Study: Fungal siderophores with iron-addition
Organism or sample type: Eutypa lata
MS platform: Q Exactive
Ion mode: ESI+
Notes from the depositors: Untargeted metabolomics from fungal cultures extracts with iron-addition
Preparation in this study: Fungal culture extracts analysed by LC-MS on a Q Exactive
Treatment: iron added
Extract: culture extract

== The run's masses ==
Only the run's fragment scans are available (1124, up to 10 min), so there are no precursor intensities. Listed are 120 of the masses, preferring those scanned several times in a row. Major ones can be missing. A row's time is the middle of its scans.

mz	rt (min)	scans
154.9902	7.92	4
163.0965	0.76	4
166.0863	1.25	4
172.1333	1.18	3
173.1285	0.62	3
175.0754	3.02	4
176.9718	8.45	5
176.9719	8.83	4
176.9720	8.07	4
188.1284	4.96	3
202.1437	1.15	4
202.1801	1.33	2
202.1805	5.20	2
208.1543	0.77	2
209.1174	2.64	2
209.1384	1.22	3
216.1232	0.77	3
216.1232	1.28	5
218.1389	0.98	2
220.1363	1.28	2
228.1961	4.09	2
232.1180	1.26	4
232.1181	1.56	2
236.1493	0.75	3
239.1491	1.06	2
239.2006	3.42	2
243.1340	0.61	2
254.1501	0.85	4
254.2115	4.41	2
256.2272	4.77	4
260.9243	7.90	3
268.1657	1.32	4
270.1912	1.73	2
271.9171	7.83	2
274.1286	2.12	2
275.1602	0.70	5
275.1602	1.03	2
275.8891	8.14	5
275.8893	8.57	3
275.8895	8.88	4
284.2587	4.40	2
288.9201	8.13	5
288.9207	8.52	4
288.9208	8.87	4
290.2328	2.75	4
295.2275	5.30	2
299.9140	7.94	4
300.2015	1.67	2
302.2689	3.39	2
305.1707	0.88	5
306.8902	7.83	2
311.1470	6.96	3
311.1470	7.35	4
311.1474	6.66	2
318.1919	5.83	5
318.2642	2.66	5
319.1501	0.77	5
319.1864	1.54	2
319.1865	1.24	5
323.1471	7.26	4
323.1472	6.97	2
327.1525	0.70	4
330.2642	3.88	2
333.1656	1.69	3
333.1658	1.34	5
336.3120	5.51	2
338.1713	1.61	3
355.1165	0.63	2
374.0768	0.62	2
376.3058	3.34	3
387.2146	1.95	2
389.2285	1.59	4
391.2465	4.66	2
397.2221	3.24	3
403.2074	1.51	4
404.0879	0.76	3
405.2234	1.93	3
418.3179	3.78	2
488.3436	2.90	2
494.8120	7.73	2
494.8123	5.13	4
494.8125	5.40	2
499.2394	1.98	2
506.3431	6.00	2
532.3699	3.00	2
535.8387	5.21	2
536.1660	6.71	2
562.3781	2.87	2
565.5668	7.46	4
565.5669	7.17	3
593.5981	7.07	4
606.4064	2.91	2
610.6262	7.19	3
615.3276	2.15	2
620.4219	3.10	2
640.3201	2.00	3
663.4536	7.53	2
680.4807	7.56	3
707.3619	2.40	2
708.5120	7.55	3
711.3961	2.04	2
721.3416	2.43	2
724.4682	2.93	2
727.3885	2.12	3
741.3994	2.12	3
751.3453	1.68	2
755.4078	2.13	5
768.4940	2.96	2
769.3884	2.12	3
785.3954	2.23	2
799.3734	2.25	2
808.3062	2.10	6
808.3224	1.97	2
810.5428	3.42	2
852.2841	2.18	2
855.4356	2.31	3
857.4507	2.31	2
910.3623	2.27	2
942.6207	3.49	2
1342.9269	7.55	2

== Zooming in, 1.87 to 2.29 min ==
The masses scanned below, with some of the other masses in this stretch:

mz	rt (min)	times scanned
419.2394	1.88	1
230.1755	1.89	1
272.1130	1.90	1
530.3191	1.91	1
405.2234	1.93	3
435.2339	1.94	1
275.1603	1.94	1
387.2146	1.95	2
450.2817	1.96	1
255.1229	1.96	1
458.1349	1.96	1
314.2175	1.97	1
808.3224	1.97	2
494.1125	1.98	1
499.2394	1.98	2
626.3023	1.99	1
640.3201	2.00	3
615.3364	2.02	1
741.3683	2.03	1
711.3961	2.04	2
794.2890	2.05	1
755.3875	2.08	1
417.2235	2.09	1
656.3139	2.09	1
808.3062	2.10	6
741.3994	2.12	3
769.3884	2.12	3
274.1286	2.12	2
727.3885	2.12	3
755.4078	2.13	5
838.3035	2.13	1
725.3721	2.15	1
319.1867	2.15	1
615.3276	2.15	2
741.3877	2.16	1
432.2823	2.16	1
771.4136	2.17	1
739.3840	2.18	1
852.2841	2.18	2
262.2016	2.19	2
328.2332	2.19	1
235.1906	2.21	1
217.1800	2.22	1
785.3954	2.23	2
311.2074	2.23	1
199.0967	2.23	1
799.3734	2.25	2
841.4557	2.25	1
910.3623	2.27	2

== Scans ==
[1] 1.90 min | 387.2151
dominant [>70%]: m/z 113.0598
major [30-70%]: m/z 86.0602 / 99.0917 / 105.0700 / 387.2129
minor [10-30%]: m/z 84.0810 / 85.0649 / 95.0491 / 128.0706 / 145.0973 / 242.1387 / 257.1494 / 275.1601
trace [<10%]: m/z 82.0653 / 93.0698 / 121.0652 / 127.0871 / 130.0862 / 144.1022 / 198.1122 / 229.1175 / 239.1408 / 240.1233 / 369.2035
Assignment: Tentative composition C18H31N2O7+.
Peak assignments: m/z 82.0653 C5H8N+; m/z 84.0810 C5H10N+; m/z 85.0649 C5H9O+; m/z 86.0602 C4H8NO+; m/z 95.0491 C6H7O+; m/z 99.0917 C5H11N2+; m/z 105.0700 C8H9+; m/z 113.0598 C6H9O2+; m/z 121.0652 C8H9O+; m/z 127.0871 C6H11N2O+; m/z 128.0706 C6H10NO2+; m/z 130.0862 C6H12NO2+; m/z 145.0973 C6H13N2O2+; m/z 198.1122 C10H16NO3+; m/z 240.1233 C12H18NO4+; m/z 242.1387 C12H20NO4+; m/z 257.1494 C12H21N2O4+; m/z 275.1601 C12H23N2O5+; m/z 387.2129 C18H31N2O7+ precursor

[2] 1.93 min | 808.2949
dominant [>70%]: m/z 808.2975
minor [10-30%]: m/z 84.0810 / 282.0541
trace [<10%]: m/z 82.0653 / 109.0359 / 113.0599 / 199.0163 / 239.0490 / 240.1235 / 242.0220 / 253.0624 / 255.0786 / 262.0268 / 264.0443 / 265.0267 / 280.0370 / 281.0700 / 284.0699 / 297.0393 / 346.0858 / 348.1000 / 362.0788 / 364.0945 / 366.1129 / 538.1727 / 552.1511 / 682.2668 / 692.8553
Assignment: By mass alone: 113.0599 C6H9O2+, 84.0810 C5H10N+, 82.0653 C5H8N+. Commonly read as 84.0810 (lysine or pipecolate immonium), though other structures fit. Formula: undetermined. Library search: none.

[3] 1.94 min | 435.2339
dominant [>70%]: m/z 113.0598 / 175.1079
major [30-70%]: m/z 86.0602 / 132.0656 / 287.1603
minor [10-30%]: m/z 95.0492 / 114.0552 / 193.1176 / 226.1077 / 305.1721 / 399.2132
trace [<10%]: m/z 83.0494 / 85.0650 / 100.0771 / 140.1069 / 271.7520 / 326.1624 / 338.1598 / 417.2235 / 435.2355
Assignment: Mass differences fit 2 H2O to 399.2132. Tentative formulas, best first: C19H35N2O9+ 0.87. Top candidate: [M+H]+ of C19H34N2O9. Assuming C19H35N2O9+: peaks explained: 417.2235 C19H33N2O8+, 399.2132 C19H31N2O7+, 338.1598 C17H24NO6+, 287.1603 C13H23N2O5+, 226.1077 C11H16NO4+, 193.1176 C7H17N2O4+, 175.1079 C7H15N2O3+, 132.0656 C5H10NO3+, 114.0552 C5H8NO2+, 113.0598 C6H9O2+, 95.0492 C6H7O+, 86.0602 C4H8NO+, 83.0494 C5H7O+. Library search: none.

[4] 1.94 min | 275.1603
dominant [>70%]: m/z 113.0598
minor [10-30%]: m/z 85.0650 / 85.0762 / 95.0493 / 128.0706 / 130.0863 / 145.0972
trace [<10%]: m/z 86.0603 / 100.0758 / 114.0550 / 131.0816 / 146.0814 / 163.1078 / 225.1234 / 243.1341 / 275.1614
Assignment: Ion formula C12H23N2O5+; adduct and structure open. Likely class: Carboxylic acids and derivatives.
Peak assignments: m/z 85.0650 C5H9O+; m/z 85.0762 C4H9N2+; m/z 95.0493 C6H7O+; m/z 100.0758 C5H10NO+; m/z 113.0598 C6H9O2+; m/z 114.0550 C5H8NO2+; m/z 128.0706 C6H10NO2+; m/z 130.0863 C6H12NO2+; m/z 131.0816 C5H11N2O2+; m/z 145.0972 C6H13N2O2+; m/z 163.1078 C6H15N2O3+; m/z 243.1341 C11H19N2O4+; m/z 275.1614 C12H23N2O5+ precursor

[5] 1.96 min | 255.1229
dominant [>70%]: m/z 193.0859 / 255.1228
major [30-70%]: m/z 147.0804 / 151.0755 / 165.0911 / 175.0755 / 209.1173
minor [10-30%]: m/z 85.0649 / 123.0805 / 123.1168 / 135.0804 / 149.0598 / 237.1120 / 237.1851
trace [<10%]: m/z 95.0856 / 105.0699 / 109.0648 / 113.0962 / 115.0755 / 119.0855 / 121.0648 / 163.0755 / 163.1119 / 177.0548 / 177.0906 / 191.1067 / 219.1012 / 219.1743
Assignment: C13H19O5+; most likely C13H18O5 as [M+H]+. No structure assigned. Likely class: Azaphilones.
Peak assignments: m/z 85.0649 C5H9O+; m/z 95.0856 C7H11+; m/z 105.0699 C8H9+; m/z 109.0648 C7H9O+; m/z 113.0962 C7H13O+; m/z 115.0755 C6H11O2+; m/z 119.0855 C9H11+; m/z 121.0648 C8H9O+; m/z 123.0805 C8H11O+; m/z 123.1168 C9H15+; m/z 135.0804 C9H11O+; m/z 147.0804 C10H11O+; m/z 149.0598 C9H9O2+; m/z 151.0755 C9H11O2+; m/z 163.0755 C10H11O2+; m/z 163.1119 C11H15O+; m/z 165.0911 C10H13O2+; m/z 175.0755 C11H11O2+; m/z 177.0548 C10H9O3+; m/z 177.0906 C11H13O2+; m/z 191.1067 C12H15O2+; m/z 193.0859 C11H13O3+; m/z 209.1173 C12H17O3+; m/z 219.1012 C13H15O3+; m/z 237.1120 C13H17O4+; m/z 255.1228 C13H19O5+ precursor
Possible structures for C13H18O5 [M+H]+ (probability): CC(O)CC1=CC2=CC(=O)C(C)(O)C(O)C2CO1 (in silico) 0.10; other 0.90

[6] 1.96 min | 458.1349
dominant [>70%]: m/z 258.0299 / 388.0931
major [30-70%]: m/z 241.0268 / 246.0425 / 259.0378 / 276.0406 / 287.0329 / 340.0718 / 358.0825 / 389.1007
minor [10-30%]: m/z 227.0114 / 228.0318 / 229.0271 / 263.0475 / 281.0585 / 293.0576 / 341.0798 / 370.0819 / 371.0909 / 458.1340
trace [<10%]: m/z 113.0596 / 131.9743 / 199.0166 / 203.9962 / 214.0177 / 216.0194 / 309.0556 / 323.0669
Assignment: By mass alone: 113.0596 C6H9O2+. Tentative formulas, best first: C25H20N3O6+ 0.36. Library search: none.

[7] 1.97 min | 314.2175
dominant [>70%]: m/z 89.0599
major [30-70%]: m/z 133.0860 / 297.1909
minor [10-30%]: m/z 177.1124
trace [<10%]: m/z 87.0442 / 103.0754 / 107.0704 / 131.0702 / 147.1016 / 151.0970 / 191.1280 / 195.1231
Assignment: C13H32NO7+; most likely C13H28O7 as [M+NH4]+. No structure assigned. Likely class: Organooxygen compounds.
Peak assignments: m/z 87.0442 C4H7O2+; m/z 89.0599 C4H9O2+; m/z 103.0754 C5H11O2+; m/z 133.0860 C6H13O3+; m/z 147.1016 C7H15O3+; m/z 195.1231 C8H19O5+; m/z 297.1909 C13H29O7+

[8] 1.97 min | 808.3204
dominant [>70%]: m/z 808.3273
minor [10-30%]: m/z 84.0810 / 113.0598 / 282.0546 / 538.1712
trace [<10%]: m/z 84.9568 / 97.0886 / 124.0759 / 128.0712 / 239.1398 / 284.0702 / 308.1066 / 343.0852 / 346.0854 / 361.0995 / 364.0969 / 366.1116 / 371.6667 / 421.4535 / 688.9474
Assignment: By mass alone: 128.0712 C6H10NO2+, 124.0759 C7H10NO+, 113.0598 C6H9O2+, 84.0810 C5H10N+. Commonly read as 84.0810 (lysine or pipecolate immonium), though other structures fit. Formula: undetermined. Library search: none.

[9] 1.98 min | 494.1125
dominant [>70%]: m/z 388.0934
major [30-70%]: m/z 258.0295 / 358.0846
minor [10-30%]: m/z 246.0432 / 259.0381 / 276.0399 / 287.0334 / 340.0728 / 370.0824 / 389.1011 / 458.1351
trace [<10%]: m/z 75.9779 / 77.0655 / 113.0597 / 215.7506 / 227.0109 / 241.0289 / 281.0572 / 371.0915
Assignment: Mass differences fit HCl to 458.1351. By mass alone: 113.0597 C6H9O2+. Formula: undetermined. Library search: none.

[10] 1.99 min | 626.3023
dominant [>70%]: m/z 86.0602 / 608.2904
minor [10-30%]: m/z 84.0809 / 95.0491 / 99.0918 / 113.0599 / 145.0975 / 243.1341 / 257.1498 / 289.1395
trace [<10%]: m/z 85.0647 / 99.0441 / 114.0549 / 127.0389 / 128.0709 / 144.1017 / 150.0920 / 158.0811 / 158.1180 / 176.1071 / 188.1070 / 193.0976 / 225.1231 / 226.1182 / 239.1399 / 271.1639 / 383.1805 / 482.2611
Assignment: Mass differences fit H2O to 608.2904. Tentative formulas, best first: C40H40N3O4+ 0.61; C32H44N5O6S+ 0.13; C23H44N7O13+ 0.08. Top candidate: [M+H]+ of C40H39N3O4. Assuming C40H40N3O4+: assigned product ions: 608.2904 C40H38N3O3+, 383.1805 C30H23+, 257.1498 C12H21N2O4+, 243.1341 C11H19N2O4+, 239.1399 C12H19N2O3+, 226.1182 C10H16N3O3+, 225.1231 C11H17N2O3+, 193.0976 C10H13N2O2+, 188.1070 C12H14NO+, 176.1071 C11H14NO+, 158.0811 C7H12NO3+, 145.0975 C6H13N2O2+, 128.0709 C6H10NO2+, 127.0389 C6H7O3+, 113.0599 C6H9O2+, 99.0918 C5H11N2+, 99.0441 C5H7O2+, 95.0491 C6H7O+, 86.0602 C4H8NO+, 84.0809 C5H10N+. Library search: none.

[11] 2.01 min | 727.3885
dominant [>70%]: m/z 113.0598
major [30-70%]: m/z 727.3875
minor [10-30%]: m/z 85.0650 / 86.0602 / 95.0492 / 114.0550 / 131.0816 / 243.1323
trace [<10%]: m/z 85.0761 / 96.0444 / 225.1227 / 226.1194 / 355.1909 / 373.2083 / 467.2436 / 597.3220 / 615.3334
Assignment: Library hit: desferricoprogen B; C33H54N6O12; [M+H]+; CC(=CC(=O)N(O)CCCC(N)C(=O)OCCC(C)=CC(=O)N(O)CCCC1NC(=O)C(CCCN(O)C(=O)C=C(C)CCO)NC1=O)CCO. (Organic acids and derivatives > Carboxylic acids and derivatives).
Peak assignments: m/z 85.0650 C5H9O+ (*C=C(C)CCO); m/z 85.0761 C4H9N2+; m/z 86.0602 C4H8NO+; m/z 95.0492 C6H7O+; m/z 96.0444 C5H6NO+; m/z 113.0598 C6H9O2+ (*C(=O)C=C(C)CCO); m/z 114.0550 C5H8NO2+; m/z 131.0816 C5H11N2O2+; m/z 225.1227 C11H17N2O3+; m/z 226.1194 C10H16N3O3+; m/z 243.1323 C9H17N5O3+•; m/z 373.2083 C16H29N4O6+ (*N(O)CCCC1NC(=O)C(CCCN(O)C(=O)C=C(C)CCO)NC1=O); m/z 727.3875 C33H55N6O12+ precursor

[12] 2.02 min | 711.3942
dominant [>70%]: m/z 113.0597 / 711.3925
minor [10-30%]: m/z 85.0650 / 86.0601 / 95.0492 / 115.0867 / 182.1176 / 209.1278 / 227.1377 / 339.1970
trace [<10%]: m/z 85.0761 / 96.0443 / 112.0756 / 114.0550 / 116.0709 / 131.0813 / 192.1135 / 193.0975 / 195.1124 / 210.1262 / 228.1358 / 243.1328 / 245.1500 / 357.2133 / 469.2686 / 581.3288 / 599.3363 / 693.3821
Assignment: Ion C33H55N6O11+; neutral C33H54N6O11, RDBE 10; structure open.
Peak assignments: m/z 85.0650 C5H9O+; m/z 85.0761 C4H9N2+; m/z 86.0601 C4H8NO+; m/z 95.0492 C6H7O+; m/z 96.0443 C5H6NO+; m/z 113.0597 C6H9O2+; m/z 115.0867 C5H11N2O+; m/z 131.0813 C5H11N2O2+; m/z 182.1176 C10H16NO2+; m/z 209.1278 C11H17N2O2+; m/z 227.1377 C9H17N5O2+•; m/z 339.1970 C25H25N+•; m/z 581.3288 C27H45N6O8+; m/z 693.3821 C33H53N6O10+; m/z 711.3925 C33H55N6O11+ precursor

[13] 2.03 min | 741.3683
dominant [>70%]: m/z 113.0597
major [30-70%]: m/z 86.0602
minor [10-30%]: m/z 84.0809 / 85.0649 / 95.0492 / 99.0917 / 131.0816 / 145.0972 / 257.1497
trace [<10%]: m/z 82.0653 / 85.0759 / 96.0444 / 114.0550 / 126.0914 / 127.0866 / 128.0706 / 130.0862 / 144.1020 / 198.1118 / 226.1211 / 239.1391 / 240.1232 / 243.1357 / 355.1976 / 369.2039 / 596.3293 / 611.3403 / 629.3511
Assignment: C33H53N6O13+; most likely C33H52N6O13 as [M+H]+. No structure assigned. Likely class: Carboxylic acids and derivatives.
Peak assignments: m/z 82.0653 C5H8N+; m/z 84.0809 C5H10N+; m/z 85.0649 C5H9O+; m/z 86.0602 C4H8NO+; m/z 95.0492 C6H7O+; m/z 99.0917 C5H11N2+; m/z 113.0597 C6H9O2+; m/z 114.0550 C5H8NO2+; m/z 127.0866 C6H11N2O+; m/z 128.0706 C6H10NO2+; m/z 131.0816 C5H11N2O2+; m/z 144.1020 C7H14NO2+; m/z 145.0972 C6H13N2O2+; m/z 243.1357 C12H15N6+; m/z 257.1497 C12H21N2O4+; m/z 369.2039 C19H25N6O2+

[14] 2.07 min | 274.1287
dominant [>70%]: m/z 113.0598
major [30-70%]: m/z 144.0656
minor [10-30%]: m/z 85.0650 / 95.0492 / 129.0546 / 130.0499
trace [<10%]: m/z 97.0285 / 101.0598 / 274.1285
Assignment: Ion formula C12H20NO6+; adduct and structure open.
Peak assignments: m/z 85.0650 C5H9O+; m/z 95.0492 C6H7O+; m/z 113.0598 C6H9O2+; m/z 129.0546 C6H9O3+; m/z 130.0499 C5H8NO3+; m/z 144.0656 C6H10NO3+; m/z 274.1285 C12H20NO6+ precursor

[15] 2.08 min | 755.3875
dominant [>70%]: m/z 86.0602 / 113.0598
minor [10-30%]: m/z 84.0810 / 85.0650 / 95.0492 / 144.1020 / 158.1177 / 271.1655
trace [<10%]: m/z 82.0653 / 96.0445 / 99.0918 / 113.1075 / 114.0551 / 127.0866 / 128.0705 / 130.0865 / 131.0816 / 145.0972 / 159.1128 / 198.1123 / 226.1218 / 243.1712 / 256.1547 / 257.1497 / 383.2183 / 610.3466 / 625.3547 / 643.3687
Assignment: C34H55N6O13+; most likely C34H54N6O13 as [M+H]+. No structure assigned. Likely class: Carboxylic acids and derivatives.
Peak assignments: m/z 84.0810 C5H10N+; m/z 85.0650 C5H9O+; m/z 86.0602 C4H8NO+; m/z 95.0492 C6H7O+; m/z 96.0445 C5H6NO+; m/z 99.0918 C5H11N2+; m/z 113.0598 C6H9O2+; m/z 113.1075 C6H13N2+; m/z 114.0551 C5H8NO2+; m/z 131.0816 C5H11N2O2+; m/z 144.1020 C7H14NO2+; m/z 145.0972 C6H13N2O2+; m/z 158.1177 C8H16NO2+; m/z 159.1128 C7H15N2O2+; m/z 198.1123 C10H16NO3+; m/z 257.1497 C12H21N2O4+; m/z 271.1655 C13H23N2O4+

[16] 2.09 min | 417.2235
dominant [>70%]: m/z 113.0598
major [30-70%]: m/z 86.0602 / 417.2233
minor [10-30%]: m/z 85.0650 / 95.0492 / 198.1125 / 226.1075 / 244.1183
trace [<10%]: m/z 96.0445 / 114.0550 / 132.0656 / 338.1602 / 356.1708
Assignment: C19H33N2O8+; most likely C19H32N2O8 as [M+H]+. No structure assigned.
Peak assignments: m/z 85.0650 C5H9O+; m/z 86.0602 C4H8NO+; m/z 95.0492 C6H7O+; m/z 96.0445 C5H6NO+; m/z 113.0598 C6H9O2+; m/z 114.0550 C5H8NO2+; m/z 198.1125 C10H16NO3+; m/z 226.1075 C11H16NO4+; m/z 244.1183 C11H18NO5+; m/z 356.1708 C17H26NO7+; m/z 417.2233 C19H33N2O8+ precursor
Possible structures for C19H32N2O8 [M+H]+ (probability): CC(=CC(=O)N(O)CCCC(C(=O)OCCC(C)=CC(=O)O)[N+](C)(C)[O-])CCO (in silico) 0.18; other 0.82

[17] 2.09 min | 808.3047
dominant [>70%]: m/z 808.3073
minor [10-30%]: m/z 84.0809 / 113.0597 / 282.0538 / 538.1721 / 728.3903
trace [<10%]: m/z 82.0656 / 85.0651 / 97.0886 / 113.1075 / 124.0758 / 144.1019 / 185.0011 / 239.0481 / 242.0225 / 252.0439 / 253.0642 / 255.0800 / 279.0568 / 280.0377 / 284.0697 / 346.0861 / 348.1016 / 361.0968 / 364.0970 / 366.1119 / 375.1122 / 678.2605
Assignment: By mass alone: 144.1019 C7H14NO2+, 124.0758 C7H10NO+, 113.1075 C6H13N2+, 113.0597 C6H9O2+, 85.0651 C5H9O+, 84.0809 C5H10N+, 82.0656 C5H8N+. Commonly read as 84.0809 (lysine or pipecolate immonium), though other structures fit. Formula: undetermined. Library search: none.

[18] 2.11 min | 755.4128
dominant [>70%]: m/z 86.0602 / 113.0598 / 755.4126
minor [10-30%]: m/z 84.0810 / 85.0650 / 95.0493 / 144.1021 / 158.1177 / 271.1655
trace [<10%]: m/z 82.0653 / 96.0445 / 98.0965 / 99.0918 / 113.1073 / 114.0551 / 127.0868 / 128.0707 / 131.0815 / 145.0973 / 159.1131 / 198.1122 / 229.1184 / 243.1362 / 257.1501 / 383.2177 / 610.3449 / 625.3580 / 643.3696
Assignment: By mass alone: 159.1131 C7H15N2O2+, 158.1177 C8H16NO2+, 145.0973 C6H13N2O2+, 144.1021 C7H14NO2+, 131.0815 C5H11N2O2+, 114.0551 C5H8NO2+, 113.1073 C6H13N2+, 113.0598 C6H9O2+, 99.0918 C5H11N2+, 95.0493 C6H7O+, 86.0602 C4H8NO+, 85.0650 C5H9O+, 84.0810 C5H10N+. Tentative formulas, best first: C41H59N2O11+ 0.22. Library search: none.

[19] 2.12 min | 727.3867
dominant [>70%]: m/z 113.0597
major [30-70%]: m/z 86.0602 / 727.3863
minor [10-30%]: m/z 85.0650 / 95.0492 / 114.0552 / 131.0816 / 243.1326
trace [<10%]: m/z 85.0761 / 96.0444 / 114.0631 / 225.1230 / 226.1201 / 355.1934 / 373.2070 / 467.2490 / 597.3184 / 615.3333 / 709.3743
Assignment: Formula C33H54N6O12, ion [M+H]+. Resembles desferricoprogen B (CC(=CC(=O)N(O)CCCC(N)C(=O)OCCC(C)=CC(=O)N(O)CCCC1NC(=O)C(CCCN(O)C(=O)C=C(C)CCO)NC1=O)CCO) but not peak for peak; possibly an isomer. Class: Carboxylic acids and derivatives.
Peak assignments: m/z 85.0650 C5H9O+; m/z 85.0761 C4H9N2+; m/z 86.0602 C4H8NO+; m/z 95.0492 C6H7O+; m/z 96.0444 C5H6NO+; m/z 113.0597 C6H9O2+; m/z 114.0552 C5H8NO2+; m/z 131.0816 C5H11N2O2+; m/z 225.1230 C11H17N2O3+; m/z 243.1326 C9H17N5O3+•; m/z 355.1934 C11H27N6O7+; m/z 727.3863 C33H55N6O12+ precursor

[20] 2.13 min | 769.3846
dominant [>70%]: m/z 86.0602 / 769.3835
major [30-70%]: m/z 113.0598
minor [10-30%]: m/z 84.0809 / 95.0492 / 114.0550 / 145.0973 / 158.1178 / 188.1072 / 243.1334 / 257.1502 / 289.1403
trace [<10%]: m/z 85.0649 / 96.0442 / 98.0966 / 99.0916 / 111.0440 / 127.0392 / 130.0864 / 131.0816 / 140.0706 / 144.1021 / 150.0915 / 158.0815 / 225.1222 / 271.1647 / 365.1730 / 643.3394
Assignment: By mass alone: 158.1178 C8H16NO2+, 158.0815 C7H12NO3+, 145.0973 C6H13N2O2+, 144.1021 C7H14NO2+, 140.0706 C7H10NO2+, 131.0816 C5H11N2O2+, 130.0864 C6H12NO2+, 114.0550 C5H8NO2+, 113.0598 C6H9O2+, 111.0440 C6H7O2+, 99.0916 C5H11N2+, 98.0966 C6H12N+, 96.0442 C5H6NO+, 95.0492 C6H7O+, 86.0602 C4H8NO+, 85.0649 C5H9O+, 84.0809 C5H10N+. Commonly read as 84.0809 (lysine or pipecolate immonium), though other structures fit. Formula: undetermined. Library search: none.

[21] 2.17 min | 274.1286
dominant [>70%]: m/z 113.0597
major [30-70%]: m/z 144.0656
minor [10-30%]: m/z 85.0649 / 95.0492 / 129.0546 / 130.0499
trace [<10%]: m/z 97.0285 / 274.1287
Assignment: Ion formula C12H20NO6+; adduct and structure open.
Peak assignments: m/z 85.0649 C5H9O+; m/z 95.0492 C6H7O+; m/z 113.0597 C6H9O2+; m/z 129.0546 C6H9O3+; m/z 130.0499 C5H8NO3+; m/z 144.0656 C6H10NO3+; m/z 274.1287 C12H20NO6+ precursor

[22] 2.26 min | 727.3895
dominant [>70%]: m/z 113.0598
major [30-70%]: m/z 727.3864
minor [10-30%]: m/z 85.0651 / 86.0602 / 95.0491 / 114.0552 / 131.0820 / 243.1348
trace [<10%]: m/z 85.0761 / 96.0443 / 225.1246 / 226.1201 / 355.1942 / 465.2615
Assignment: desferricoprogen B, C33H54N6O12, [M+H]+, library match (level 2). SMILES CC(=CC(=O)N(O)CCCC(N)C(=O)OCCC(C)=CC(=O)N(O)CCCC1NC(=O)C(CCCN(O)C(=O)C=C(C)CCO)NC1=O)CCO. Class: Carboxylic acids and derivatives.
Peak assignments: m/z 85.0651 C5H9O+ (*C=C(C)CCO); m/z 85.0761 C4H9N2+; m/z 86.0602 C4H8NO+; m/z 95.0491 C6H7O+; m/z 96.0443 C5H6NO+; m/z 113.0598 C6H9O2+ (*C(=O)C=C(C)CCO); m/z 114.0552 C5H8NO2+; m/z 131.0820 C5H11N2O2+; m/z 355.1942 C11H27N6O7+; m/z 727.3864 C33H55N6O12+ precursor

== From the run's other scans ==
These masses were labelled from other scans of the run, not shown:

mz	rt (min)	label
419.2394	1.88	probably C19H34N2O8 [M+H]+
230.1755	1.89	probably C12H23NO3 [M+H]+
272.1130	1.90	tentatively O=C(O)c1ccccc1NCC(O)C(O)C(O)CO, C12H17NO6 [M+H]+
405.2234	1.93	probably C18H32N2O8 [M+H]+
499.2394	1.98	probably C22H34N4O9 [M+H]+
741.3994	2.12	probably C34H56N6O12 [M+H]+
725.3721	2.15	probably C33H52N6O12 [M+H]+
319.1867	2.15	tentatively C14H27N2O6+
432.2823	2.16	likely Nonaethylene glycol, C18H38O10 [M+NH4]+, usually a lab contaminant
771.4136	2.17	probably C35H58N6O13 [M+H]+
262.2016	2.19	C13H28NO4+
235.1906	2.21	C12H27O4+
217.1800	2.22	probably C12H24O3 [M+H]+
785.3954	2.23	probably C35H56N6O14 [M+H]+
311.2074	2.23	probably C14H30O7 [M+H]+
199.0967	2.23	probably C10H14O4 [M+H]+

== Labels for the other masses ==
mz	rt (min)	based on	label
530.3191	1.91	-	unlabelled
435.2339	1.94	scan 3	unlabelled
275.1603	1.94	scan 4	C12H23N2O5+
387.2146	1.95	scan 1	tentatively C18H31N2O7+
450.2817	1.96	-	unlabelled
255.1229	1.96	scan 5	probably C13H18O5 [M+H]+
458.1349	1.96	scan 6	unlabelled
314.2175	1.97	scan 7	probably C13H28O7 [M+NH4]+
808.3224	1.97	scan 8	unlabelled
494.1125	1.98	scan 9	unlabelled
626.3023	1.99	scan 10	unlabelled
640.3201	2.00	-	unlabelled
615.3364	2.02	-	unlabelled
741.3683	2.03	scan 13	probably C33H52N6O13 [M+H]+
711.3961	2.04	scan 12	C33H55N6O11+
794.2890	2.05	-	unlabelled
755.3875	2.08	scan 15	probably C34H54N6O13 [M+H]+
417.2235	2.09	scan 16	probably C19H32N2O8 [M+H]+
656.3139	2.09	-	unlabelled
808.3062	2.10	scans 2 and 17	unlabelled
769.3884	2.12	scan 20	unlabelled
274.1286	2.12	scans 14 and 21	C12H20NO6+
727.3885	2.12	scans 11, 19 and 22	putatively desferricoprogen B, C33H54N6O12 [M+H]+
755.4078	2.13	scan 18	unlabelled
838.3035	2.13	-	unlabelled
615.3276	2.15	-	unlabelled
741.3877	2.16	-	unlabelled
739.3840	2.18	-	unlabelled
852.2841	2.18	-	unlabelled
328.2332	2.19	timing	probably [M+NH4]+ of the molecule that gives 311.2074 (C14H30O7)
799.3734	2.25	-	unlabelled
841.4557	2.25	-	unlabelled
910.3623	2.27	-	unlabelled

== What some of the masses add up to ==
- At 2.23 min, 2 masses probably come from one molecule, C14H30O7: 311.2074 [M+H]+ and 328.2332 [M+NH4]+.